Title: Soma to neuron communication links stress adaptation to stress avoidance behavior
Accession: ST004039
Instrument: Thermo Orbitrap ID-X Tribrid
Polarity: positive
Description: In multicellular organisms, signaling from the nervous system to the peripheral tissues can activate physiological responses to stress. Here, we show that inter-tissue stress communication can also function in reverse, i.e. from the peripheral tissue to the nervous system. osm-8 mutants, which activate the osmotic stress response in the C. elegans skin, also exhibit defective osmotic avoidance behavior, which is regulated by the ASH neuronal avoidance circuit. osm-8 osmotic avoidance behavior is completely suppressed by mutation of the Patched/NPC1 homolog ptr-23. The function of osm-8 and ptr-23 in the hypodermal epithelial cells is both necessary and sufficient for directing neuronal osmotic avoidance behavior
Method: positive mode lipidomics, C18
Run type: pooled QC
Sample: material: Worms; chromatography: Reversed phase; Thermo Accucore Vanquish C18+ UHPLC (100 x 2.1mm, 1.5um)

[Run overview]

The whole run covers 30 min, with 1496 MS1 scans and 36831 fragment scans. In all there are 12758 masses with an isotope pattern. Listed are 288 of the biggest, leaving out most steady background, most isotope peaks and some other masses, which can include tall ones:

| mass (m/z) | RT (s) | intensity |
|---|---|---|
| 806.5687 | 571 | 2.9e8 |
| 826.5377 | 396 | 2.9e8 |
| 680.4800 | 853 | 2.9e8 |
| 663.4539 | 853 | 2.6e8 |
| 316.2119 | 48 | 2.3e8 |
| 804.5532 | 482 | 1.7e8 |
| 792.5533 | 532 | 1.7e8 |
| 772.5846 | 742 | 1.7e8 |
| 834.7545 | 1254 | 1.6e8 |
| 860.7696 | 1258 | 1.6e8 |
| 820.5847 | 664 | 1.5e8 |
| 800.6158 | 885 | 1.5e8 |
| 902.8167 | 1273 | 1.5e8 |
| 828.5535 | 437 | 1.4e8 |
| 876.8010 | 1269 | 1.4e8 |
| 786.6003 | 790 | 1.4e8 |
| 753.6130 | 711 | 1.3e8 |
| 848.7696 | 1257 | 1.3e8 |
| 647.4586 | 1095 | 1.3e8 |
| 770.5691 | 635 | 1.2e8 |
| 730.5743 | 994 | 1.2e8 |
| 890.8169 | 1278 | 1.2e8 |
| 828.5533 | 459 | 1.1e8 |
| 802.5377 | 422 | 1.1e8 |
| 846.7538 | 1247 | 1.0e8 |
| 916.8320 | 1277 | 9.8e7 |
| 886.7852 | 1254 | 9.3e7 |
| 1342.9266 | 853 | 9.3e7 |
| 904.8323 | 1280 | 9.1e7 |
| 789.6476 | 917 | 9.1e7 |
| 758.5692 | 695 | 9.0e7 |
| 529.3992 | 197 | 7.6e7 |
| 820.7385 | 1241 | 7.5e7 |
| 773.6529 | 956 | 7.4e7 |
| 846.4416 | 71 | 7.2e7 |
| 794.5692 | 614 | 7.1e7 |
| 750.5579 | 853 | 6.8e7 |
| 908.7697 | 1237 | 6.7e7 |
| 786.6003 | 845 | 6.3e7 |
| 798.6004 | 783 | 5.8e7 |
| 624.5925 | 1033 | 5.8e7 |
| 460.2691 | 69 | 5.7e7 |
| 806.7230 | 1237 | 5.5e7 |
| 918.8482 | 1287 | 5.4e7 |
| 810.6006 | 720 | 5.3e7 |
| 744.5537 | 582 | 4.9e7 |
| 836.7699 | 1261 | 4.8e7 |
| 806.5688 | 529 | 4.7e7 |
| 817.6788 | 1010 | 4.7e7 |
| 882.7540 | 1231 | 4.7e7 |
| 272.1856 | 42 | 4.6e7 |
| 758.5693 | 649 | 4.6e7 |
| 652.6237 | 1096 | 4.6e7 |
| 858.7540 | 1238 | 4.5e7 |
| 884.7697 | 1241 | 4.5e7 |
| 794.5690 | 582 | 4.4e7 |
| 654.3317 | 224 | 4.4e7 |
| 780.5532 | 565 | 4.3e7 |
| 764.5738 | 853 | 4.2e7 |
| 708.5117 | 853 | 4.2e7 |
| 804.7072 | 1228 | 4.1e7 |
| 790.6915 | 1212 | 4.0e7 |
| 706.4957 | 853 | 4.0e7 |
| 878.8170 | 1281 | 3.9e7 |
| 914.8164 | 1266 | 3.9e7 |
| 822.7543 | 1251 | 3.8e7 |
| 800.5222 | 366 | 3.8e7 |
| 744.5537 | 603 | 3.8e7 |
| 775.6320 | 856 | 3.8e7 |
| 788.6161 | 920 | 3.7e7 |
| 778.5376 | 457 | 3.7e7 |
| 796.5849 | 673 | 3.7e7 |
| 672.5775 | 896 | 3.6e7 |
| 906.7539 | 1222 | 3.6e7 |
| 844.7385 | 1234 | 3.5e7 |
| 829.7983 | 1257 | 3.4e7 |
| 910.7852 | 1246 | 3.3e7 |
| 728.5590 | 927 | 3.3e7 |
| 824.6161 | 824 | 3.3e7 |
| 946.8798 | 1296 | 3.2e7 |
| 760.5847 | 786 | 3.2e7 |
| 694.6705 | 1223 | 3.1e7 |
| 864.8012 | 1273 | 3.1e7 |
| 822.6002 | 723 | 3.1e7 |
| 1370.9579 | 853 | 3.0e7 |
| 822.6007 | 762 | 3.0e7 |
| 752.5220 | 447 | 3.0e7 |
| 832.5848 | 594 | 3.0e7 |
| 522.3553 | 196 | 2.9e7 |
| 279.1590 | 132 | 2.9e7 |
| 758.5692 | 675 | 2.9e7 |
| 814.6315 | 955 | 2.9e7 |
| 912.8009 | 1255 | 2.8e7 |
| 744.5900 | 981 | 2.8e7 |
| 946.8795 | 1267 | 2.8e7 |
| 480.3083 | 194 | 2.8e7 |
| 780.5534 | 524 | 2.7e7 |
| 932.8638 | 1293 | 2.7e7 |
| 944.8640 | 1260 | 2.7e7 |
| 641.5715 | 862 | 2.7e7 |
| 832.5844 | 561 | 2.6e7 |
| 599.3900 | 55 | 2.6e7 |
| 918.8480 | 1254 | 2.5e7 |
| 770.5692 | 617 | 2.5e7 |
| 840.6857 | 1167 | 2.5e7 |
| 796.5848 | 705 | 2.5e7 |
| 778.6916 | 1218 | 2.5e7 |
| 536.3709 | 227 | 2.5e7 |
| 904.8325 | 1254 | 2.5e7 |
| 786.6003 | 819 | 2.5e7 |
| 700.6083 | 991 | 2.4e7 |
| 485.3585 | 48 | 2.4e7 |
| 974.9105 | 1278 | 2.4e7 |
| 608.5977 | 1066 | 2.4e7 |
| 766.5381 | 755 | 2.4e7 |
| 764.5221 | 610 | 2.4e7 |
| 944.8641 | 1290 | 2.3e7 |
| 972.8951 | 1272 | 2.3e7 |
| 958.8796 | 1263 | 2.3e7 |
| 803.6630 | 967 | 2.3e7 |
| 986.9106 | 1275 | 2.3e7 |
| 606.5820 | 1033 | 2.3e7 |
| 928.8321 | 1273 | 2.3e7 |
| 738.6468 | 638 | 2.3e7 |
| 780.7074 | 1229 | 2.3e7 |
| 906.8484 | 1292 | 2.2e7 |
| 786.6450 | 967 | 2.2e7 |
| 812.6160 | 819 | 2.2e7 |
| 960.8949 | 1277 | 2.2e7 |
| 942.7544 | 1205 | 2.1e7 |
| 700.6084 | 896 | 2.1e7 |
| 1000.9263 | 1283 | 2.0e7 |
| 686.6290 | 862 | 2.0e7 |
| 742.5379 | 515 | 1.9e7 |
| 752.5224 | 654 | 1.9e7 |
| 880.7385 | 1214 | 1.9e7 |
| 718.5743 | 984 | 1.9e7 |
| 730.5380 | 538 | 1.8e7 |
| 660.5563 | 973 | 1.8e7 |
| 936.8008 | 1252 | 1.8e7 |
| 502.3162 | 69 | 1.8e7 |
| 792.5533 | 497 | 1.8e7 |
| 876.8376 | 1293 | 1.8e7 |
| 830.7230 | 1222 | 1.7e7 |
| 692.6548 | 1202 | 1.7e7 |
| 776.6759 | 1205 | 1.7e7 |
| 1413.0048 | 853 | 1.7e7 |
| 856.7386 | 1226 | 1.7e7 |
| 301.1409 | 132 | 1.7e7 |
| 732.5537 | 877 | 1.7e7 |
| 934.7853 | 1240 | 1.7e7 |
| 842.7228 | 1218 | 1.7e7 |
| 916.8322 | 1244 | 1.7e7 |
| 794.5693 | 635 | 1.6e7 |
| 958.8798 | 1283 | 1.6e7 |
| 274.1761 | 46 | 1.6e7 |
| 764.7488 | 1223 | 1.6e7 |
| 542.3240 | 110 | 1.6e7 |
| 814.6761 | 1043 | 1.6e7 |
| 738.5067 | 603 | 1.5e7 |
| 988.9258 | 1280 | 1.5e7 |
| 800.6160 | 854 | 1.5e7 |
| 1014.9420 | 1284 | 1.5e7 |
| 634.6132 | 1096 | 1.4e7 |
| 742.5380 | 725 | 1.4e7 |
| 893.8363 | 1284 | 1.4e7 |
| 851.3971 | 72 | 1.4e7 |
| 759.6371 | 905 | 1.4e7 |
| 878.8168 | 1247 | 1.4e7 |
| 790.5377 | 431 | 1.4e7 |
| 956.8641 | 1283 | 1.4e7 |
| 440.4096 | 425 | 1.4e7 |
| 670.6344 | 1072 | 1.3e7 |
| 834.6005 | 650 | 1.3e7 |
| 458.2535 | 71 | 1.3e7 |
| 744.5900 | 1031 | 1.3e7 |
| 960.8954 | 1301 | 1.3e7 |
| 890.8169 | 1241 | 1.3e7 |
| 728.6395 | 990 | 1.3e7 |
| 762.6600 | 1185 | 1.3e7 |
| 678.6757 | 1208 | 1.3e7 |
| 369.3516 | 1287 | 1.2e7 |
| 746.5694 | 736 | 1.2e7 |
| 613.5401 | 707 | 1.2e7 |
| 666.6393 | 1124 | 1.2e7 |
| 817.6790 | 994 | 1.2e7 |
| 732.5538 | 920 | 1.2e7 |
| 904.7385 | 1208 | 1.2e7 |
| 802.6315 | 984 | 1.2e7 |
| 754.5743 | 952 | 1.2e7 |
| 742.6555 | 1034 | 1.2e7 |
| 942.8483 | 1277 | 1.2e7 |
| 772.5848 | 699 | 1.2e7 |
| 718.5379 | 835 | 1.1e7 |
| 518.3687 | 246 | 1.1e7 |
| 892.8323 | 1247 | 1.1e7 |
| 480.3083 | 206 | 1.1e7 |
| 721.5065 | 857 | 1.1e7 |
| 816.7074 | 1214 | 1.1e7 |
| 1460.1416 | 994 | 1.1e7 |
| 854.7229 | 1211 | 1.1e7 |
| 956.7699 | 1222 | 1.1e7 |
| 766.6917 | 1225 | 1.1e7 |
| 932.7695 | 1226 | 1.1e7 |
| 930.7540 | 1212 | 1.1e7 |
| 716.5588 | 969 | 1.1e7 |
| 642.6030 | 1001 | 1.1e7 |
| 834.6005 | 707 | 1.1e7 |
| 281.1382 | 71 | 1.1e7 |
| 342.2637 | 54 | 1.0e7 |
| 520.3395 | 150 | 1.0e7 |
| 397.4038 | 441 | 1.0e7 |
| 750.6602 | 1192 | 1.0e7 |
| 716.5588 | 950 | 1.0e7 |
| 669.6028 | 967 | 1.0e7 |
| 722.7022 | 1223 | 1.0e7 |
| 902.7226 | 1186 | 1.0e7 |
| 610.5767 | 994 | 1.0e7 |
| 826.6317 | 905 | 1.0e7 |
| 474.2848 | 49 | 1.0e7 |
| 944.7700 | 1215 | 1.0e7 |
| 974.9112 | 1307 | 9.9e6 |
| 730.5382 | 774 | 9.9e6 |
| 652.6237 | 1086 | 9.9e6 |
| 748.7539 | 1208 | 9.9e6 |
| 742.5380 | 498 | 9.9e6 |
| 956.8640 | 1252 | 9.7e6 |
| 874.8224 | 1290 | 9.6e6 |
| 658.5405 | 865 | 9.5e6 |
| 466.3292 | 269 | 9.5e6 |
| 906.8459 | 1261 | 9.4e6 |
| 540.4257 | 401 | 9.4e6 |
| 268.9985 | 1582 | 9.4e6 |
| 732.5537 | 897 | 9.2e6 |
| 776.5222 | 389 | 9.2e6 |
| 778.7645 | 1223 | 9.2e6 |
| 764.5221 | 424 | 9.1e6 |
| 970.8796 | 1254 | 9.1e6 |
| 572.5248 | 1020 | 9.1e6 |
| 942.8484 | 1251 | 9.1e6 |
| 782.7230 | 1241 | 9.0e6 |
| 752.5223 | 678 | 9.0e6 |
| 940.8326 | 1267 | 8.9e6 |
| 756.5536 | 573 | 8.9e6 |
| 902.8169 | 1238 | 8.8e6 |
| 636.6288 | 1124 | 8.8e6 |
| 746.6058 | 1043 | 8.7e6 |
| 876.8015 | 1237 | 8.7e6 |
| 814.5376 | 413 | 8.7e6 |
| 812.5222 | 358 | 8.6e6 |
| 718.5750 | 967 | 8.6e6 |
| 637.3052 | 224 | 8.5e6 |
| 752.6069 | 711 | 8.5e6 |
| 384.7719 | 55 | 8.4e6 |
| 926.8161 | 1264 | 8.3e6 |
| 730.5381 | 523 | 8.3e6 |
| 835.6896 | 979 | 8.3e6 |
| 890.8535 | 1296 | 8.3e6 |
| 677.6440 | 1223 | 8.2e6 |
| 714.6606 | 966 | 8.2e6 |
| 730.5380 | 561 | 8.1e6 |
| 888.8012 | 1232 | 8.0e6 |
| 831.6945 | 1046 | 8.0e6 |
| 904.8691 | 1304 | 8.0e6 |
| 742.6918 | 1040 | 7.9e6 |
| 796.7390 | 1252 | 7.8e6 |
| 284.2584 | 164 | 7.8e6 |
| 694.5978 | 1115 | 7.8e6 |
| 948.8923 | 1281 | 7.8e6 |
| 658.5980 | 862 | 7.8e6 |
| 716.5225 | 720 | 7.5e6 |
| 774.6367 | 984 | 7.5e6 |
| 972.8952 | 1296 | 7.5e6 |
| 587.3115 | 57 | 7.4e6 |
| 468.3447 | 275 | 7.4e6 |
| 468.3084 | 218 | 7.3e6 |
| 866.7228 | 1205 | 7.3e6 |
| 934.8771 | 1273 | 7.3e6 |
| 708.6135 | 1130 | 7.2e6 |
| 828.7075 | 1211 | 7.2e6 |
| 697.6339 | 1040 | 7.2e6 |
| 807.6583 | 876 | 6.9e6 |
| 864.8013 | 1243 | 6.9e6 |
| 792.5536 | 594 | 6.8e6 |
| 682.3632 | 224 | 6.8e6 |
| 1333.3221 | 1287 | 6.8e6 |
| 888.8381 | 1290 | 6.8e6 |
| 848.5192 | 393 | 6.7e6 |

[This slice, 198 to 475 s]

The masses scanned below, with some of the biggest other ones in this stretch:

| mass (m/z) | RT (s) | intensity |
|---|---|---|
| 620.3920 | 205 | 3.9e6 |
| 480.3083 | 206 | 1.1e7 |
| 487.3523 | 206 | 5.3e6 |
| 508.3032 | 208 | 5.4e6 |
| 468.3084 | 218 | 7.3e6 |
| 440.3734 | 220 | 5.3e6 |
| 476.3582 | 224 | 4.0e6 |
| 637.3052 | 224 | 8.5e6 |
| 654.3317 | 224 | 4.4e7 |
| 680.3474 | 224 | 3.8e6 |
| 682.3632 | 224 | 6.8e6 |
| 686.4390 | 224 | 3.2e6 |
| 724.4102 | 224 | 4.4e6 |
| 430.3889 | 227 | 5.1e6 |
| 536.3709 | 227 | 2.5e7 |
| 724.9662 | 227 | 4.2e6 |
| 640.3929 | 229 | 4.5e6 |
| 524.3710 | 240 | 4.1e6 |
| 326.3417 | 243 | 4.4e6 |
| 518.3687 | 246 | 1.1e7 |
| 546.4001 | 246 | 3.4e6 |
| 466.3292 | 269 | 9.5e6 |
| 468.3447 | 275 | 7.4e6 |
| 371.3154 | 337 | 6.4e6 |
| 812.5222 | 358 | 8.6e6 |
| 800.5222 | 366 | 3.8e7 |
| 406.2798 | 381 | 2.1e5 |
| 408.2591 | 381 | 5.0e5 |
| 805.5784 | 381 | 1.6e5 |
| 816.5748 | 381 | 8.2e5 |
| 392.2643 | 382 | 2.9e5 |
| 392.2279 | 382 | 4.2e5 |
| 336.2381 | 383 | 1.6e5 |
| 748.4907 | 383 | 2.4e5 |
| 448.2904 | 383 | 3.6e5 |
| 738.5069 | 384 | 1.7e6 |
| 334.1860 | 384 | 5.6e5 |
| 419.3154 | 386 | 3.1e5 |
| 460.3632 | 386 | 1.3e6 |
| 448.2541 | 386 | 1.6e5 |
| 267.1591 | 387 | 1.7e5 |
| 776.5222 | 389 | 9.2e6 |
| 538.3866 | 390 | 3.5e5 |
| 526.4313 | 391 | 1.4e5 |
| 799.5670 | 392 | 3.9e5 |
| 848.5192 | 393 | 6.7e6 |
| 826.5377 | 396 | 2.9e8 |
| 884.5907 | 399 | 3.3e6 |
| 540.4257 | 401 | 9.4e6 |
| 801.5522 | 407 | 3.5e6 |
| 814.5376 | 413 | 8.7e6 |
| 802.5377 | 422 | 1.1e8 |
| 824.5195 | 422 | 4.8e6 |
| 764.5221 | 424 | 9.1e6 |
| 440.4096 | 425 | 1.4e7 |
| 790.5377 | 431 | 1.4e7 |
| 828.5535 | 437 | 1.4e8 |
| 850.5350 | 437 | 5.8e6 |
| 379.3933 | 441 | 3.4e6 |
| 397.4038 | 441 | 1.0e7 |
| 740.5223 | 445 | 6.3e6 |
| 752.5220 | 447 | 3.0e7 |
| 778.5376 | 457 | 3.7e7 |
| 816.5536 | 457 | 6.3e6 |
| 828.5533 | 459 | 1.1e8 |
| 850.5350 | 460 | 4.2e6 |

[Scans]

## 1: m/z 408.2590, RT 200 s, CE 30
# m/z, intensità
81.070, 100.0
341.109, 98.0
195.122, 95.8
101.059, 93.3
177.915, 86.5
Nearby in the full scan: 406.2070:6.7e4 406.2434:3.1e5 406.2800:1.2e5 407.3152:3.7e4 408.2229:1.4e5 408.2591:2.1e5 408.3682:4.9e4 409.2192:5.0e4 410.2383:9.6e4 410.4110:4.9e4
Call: Ion formula probably C19H38NO8+. Another ion of the same compound would help confirm this.
Fragment ions: 195.122 C8H19O5+; 101.059 C5H9O2+; 81.070 C6H9+

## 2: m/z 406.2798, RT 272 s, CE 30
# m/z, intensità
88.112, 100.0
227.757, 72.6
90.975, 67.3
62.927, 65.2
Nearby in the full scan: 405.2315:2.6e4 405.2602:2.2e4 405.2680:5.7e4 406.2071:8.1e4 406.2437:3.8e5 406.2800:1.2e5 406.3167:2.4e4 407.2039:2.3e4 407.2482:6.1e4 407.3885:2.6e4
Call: Ion formula probably C20H40NO7+. This scan alone may not settle the call. Much of the strong signal is not assigned to this ion. The spectrum may be mixed.

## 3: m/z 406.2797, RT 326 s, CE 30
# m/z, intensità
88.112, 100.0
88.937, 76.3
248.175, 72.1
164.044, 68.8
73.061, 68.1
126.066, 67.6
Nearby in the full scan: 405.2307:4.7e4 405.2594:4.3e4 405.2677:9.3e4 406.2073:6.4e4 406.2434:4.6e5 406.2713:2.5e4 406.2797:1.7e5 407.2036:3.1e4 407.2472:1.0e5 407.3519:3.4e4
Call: Ion formula probably C20H40NO7+. Another ion of the same compound would help confirm this. Much of the strong signal is not assigned to this ion. The spectrum may be mixed.

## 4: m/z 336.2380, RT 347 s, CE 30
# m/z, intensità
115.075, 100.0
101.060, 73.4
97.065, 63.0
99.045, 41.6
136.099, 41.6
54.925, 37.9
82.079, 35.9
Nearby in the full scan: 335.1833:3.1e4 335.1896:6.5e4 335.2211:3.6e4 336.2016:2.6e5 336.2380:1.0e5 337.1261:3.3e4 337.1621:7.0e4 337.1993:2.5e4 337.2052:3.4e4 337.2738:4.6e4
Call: Composition C16H34NO6+; not identified further.
Fragment ions: 115.075 C6H11O2+; 101.060 C5H9O2+; 99.045 C5H7O2+; 97.065 C6H9O+

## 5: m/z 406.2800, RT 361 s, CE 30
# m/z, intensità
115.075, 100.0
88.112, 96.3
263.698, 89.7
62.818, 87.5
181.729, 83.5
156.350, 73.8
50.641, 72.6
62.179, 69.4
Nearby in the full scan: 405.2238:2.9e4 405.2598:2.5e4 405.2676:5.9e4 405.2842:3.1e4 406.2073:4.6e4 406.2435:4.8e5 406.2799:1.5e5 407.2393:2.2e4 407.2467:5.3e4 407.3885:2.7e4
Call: Ion formula probably C20H40NO7+. This scan alone may not settle the call. Much of the strong signal is not assigned to this ion. The spectrum may be mixed.

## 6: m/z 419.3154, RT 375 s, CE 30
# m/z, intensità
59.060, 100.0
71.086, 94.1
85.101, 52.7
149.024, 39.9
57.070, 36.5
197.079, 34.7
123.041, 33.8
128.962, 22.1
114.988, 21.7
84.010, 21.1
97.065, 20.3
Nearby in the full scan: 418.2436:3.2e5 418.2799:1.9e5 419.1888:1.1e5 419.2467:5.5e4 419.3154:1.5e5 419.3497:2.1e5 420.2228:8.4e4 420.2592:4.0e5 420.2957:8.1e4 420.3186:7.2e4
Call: Composition C26H43O4+; not identified further. Likely class: Benzene and substituted derivatives. This scan alone may not settle the call. The spectrum may be mixed.
Fragment ions: 149.024 C8H5O3+; 97.065 C6H9O+; 85.101 C6H13+; 71.086 C5H11+; 57.070 C4H9+

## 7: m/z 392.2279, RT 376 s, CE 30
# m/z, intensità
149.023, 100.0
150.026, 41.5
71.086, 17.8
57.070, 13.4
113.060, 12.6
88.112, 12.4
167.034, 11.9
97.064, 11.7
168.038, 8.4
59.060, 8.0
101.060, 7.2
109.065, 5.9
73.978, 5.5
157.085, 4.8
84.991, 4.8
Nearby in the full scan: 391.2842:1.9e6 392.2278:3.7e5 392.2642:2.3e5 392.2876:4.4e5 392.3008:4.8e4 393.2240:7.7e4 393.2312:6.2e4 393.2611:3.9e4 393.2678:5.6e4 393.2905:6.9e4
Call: Ion formula probably C18H34NO8+. Another ion of the same compound would help confirm this. The spectrum may be mixed.
Fragment ions: 167.034 C8H7O4+; 157.085 C8H13O3+; 149.023 C8H5O3+; 113.060 C6H9O2+; 109.065 C7H9O+; 101.060 C5H9O2+; 97.064 C6H9O+; 88.112 C5H14N+; 84.991 C3HO3+; 71.086 C5H11+; 57.070 C4H9+

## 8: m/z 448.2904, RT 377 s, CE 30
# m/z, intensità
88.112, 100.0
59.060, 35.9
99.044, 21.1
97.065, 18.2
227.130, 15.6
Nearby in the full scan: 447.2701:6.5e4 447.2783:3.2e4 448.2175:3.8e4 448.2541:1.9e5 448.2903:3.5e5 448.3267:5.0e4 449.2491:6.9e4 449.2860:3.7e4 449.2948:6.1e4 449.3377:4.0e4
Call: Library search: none. No confident formula. Low-mass fragments fit 97.065 C6H9O+, 88.112 C5H14N+, 59.060 C2H7N2+.

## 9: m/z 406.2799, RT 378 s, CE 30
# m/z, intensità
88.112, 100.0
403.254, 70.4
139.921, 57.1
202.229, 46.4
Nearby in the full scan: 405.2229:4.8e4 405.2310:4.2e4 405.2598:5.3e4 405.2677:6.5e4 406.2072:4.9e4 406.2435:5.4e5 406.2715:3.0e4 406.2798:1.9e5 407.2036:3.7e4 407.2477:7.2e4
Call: Ion formula probably C20H40NO7+. This scan alone may not settle the call. The spectrum may be mixed.

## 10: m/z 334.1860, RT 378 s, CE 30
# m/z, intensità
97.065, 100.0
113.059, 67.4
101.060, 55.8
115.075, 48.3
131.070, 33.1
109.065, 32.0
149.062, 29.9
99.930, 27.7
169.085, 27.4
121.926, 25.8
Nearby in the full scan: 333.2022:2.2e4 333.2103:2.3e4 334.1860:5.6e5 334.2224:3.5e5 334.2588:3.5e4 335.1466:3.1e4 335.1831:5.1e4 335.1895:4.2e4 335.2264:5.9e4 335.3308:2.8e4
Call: C15H28NO7+; most likely C15H24O7 as [M+NH4]+. No structure assigned.
Fragment ions: 169.085 C9H13O3+; 131.070 C6H11O3+; 115.075 C6H11O2+; 113.059 C6H9O2+; 109.065 C7H9O+; 101.060 C5H9O2+; 97.065 C6H9O+

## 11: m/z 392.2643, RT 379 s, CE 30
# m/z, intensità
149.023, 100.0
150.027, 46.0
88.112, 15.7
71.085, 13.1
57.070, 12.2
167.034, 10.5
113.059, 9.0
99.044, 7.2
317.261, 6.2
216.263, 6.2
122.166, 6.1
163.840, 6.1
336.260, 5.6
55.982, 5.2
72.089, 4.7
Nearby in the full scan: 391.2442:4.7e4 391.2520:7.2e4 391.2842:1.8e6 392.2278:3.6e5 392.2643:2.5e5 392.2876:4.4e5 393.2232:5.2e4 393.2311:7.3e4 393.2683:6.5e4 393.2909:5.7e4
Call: Ion formula probably C19H38NO7+. Another ion of the same compound would help confirm this. The spectrum may be mixed.
Fragment ions: 167.034 C8H7O4+; 149.023 C8H5O3+; 113.059 C6H9O2+; 99.044 C5H7O2+; 88.112 C5H14N+; 71.085 C5H11+; 57.070 C4H9+

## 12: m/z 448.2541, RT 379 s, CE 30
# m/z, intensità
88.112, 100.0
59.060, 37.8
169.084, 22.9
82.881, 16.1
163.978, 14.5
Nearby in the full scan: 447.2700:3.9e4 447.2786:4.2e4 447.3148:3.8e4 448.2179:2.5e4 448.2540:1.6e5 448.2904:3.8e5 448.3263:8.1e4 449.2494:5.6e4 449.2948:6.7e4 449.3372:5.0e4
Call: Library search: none. No confident formula. Low-mass fragments fit 88.112 C5H14N+, 59.060 C2H7N2+. The spectrum may be mixed.

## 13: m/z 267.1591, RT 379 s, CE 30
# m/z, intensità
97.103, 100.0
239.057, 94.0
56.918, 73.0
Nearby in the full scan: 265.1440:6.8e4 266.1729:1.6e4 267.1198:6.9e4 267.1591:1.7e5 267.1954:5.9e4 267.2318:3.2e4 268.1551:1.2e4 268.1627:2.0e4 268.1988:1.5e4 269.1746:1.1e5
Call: Ion formula probably C15H23O4+. This scan alone may not settle the call. Much of the strong signal is not assigned to this ion. The spectrum may be mixed.

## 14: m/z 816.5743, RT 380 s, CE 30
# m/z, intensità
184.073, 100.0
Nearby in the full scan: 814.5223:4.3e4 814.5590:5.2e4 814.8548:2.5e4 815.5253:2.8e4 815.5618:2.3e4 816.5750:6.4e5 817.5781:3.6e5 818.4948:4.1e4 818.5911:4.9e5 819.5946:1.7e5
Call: Likely the lipid PC 36:3;O2 (C44H82NO10P, [M+H]+).
Fragment ions: 184.073 C5H15NO4P+

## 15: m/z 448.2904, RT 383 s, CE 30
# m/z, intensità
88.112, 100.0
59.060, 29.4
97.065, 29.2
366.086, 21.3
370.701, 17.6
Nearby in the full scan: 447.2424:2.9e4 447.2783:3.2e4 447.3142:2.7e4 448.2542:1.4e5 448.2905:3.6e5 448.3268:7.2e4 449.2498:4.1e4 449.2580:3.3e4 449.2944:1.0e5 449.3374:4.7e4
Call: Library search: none. No confident formula. Low-mass fragments fit 97.065 C6H9O+, 88.112 C5H14N+, 59.060 C2H7N2+.

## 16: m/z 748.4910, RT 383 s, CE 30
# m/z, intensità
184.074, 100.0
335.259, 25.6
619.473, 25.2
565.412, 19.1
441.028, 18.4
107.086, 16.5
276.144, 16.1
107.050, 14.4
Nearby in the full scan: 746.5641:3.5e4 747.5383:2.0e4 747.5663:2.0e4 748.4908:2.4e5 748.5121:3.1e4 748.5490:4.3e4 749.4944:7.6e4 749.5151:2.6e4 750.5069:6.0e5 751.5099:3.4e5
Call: Ion formula probably C40H72NNaO8P+. Another ion of the same compound would help confirm this.
Fragment ions: 619.473 C37H66NO4P+•; 335.259 C24H33N+•; 107.086 C8H11+; 107.050 C7H7O+

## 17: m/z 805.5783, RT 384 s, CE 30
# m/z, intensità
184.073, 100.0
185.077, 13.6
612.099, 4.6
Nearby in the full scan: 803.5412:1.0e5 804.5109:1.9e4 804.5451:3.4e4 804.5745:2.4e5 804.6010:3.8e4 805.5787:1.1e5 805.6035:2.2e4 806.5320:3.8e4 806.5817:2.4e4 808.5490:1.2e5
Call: A weak lead: PS 37:1, C43H82NO10P, [M+H]+. What was isolated is the M+1 isotope of that ion.

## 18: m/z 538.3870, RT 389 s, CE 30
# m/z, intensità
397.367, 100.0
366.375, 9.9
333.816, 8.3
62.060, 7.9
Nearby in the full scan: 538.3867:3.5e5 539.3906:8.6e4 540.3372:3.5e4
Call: Composition C27H57NO7P+; not identified further. Likely class: Glycerophospholipids.
Fragment ions: 397.367 C25H49O3+; 62.060 C2H8NO+

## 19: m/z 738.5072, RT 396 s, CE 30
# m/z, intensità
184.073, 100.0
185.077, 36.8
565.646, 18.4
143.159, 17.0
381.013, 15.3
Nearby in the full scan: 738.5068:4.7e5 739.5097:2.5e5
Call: Ion formula probably C41H73NO8P+. Likely class: Glycerophospholipids.
Fragment ions: 184.073 C5H15NO4P+

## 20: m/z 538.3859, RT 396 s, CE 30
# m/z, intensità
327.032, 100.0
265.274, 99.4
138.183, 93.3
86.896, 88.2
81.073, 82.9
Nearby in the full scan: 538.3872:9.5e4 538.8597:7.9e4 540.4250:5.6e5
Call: Composition C27H57NO7P+; not identified further. This scan alone may not settle the call. Much of the strong signal is not assigned to this ion.

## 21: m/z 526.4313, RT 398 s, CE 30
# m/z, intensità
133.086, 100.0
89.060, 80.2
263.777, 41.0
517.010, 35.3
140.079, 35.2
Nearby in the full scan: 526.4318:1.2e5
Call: Ion formula probably C27H60NO8+.

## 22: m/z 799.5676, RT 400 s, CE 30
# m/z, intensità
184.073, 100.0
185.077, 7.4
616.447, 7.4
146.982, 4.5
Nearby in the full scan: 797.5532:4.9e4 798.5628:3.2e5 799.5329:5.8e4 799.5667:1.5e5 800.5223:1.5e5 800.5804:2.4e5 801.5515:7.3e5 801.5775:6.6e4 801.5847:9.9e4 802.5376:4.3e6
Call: Likely the lipid PC 36:4;O (C44H80NO9P, [M+H]+). What was isolated is the M+1 isotope of that ion.

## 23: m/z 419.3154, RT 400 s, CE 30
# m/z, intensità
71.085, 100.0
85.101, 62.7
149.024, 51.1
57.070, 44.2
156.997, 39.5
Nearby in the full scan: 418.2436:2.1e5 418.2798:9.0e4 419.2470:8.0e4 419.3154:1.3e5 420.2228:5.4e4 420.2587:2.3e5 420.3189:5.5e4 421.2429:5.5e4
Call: C26H43O4+; most likely C26H42O4 as [M+H]+. No structure assigned.
Chance of each structure for C26H42O4 [M+H]+: Maxacalcitol, C=C1C(=CC=C2CCCC3(C)C2CCC3C(C)OCCC(C)(C)O)CC(O)CC1O: 0.32; Diisononyl phthalate, CC(C)CCCCCCOC(=O)c1ccccc1C(=O)OCCCCCCC(C)C: 0.13; something else: 0.55
Fragment ions: 149.024 C8H5O3+; 85.101 C6H13+; 71.085 C5H11+; 57.070 C4H9+

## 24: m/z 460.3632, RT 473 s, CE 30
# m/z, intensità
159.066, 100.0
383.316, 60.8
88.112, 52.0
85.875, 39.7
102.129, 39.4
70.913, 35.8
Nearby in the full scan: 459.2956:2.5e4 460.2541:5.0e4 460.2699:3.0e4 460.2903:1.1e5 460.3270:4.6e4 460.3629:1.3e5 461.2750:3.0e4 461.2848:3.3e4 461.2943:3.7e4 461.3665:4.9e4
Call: Composition C25H50NO6+; not identified further.
Fragment ions: 159.066 C7H11O4+

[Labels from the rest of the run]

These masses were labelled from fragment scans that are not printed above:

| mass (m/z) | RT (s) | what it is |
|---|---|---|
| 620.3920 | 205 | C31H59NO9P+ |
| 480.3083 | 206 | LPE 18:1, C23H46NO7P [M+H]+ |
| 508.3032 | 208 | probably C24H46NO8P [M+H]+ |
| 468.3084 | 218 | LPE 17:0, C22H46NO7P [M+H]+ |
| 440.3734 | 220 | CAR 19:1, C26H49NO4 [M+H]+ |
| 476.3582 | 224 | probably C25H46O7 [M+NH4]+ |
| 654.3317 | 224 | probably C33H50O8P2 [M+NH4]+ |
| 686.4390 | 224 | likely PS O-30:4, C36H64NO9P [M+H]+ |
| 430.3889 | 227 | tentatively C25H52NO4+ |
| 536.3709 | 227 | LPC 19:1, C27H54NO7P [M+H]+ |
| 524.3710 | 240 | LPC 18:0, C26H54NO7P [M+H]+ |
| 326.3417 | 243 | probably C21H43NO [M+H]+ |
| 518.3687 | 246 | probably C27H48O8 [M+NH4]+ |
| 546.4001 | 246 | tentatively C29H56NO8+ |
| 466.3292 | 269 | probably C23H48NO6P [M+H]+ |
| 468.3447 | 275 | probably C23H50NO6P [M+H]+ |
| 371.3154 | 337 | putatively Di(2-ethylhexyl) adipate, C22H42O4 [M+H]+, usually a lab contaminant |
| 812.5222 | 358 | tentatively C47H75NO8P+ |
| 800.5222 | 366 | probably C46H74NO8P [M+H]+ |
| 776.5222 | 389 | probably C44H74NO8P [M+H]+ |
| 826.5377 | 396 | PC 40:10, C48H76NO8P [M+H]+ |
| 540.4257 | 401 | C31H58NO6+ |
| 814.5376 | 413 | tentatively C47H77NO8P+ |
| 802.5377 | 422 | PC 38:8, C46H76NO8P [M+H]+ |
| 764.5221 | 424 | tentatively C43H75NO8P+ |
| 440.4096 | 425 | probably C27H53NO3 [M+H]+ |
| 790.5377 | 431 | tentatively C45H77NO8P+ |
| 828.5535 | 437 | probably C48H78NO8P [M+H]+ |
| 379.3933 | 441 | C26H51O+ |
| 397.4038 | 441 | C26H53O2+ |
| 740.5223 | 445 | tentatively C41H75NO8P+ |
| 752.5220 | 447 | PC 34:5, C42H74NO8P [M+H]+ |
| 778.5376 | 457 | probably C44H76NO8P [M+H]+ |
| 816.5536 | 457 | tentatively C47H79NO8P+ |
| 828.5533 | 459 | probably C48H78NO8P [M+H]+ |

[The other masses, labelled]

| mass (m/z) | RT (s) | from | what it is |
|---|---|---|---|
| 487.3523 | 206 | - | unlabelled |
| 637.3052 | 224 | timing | probably [M+H]+ of the molecule that gives 654.3317 (C33H50O8P2) |
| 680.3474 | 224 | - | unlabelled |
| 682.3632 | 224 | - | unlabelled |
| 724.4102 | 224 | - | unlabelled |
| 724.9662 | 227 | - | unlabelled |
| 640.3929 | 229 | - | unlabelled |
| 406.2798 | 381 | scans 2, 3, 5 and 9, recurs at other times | tentatively C20H40NO7+ (the spectrum may be mixed) (perhaps background, or a peak's tail) |
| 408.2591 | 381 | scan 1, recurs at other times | tentatively C19H38NO8+ (perhaps background, or a peak's tail) |
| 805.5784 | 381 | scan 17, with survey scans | probably an isotope peak of 804.5749 |
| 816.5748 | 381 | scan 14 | likely PC 36:3;O2, C44H82NO10P [M+H]+ |
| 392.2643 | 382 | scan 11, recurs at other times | tentatively C19H38NO7+ (the spectrum may be mixed) (perhaps background, or a peak's tail) |
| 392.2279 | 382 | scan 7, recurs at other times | tentatively C18H34NO8+ (the spectrum may be mixed) (perhaps background, or a peak's tail) |
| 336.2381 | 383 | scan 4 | C16H34NO6+ |
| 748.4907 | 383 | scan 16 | tentatively C40H72NNaO8P+ |
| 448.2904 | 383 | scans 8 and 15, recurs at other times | unlabelled (perhaps background, or a peak's tail) |
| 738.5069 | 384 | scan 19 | tentatively C41H73NO8P+ |
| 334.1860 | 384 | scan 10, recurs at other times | probably C15H24O7 [M+NH4]+ (perhaps background, or a peak's tail) |
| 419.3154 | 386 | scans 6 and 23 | probably C26H42O4 [M+H]+ |
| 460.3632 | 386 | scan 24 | C25H50NO6+ |
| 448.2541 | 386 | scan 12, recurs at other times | unlabelled (perhaps background, or a peak's tail) |
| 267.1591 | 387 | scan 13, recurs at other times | tentatively C15H23O4+ (the spectrum may be mixed) (perhaps background, or a peak's tail) |
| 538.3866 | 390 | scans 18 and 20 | C27H57NO7P+ |
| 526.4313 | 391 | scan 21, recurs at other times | tentatively C27H60NO8+ (perhaps background, or a peak's tail) |
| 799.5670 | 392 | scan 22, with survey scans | probably an isotope peak of 798.5641 |
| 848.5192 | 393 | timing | probably [M+Na]+ of the molecule that gives 826.5377 (PC 40:10) |
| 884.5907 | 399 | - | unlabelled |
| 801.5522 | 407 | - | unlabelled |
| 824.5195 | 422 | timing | probably [M+Na]+ of the molecule that gives 802.5377 (PC 38:8) |
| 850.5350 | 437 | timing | probably [M+Na]+ of the molecule that gives 828.5535 (C48H78NO8P) |
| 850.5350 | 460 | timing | probably [M+Na]+ of the molecule that gives 828.5533 (C48H78NO8P) |

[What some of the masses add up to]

- At 224 s, 2 masses probably come from one molecule, C33H50O8P2: 654.3317 [M+NH4]+ and 637.3052 [M+H]+.
- At 396 s, 2 masses probably come from one molecule, PC 40:10 (C48H76NO8P): 826.5377 [M+H]+ and 848.5192 [M+Na]+.
- At 422 s, 2 masses probably come from one molecule, PC 38:8 (C46H76NO8P): 802.5377 [M+H]+ and 824.5195 [M+Na]+.
- At 437 s, 2 masses probably come from one molecule, C48H78NO8P: 828.5535 [M+H]+ and 850.5350 [M+Na]+.
- At 459 s, 2 masses probably come from one molecule, C48H78NO8P: 828.5533 [M+H]+ and 850.5350 [M+Na]+.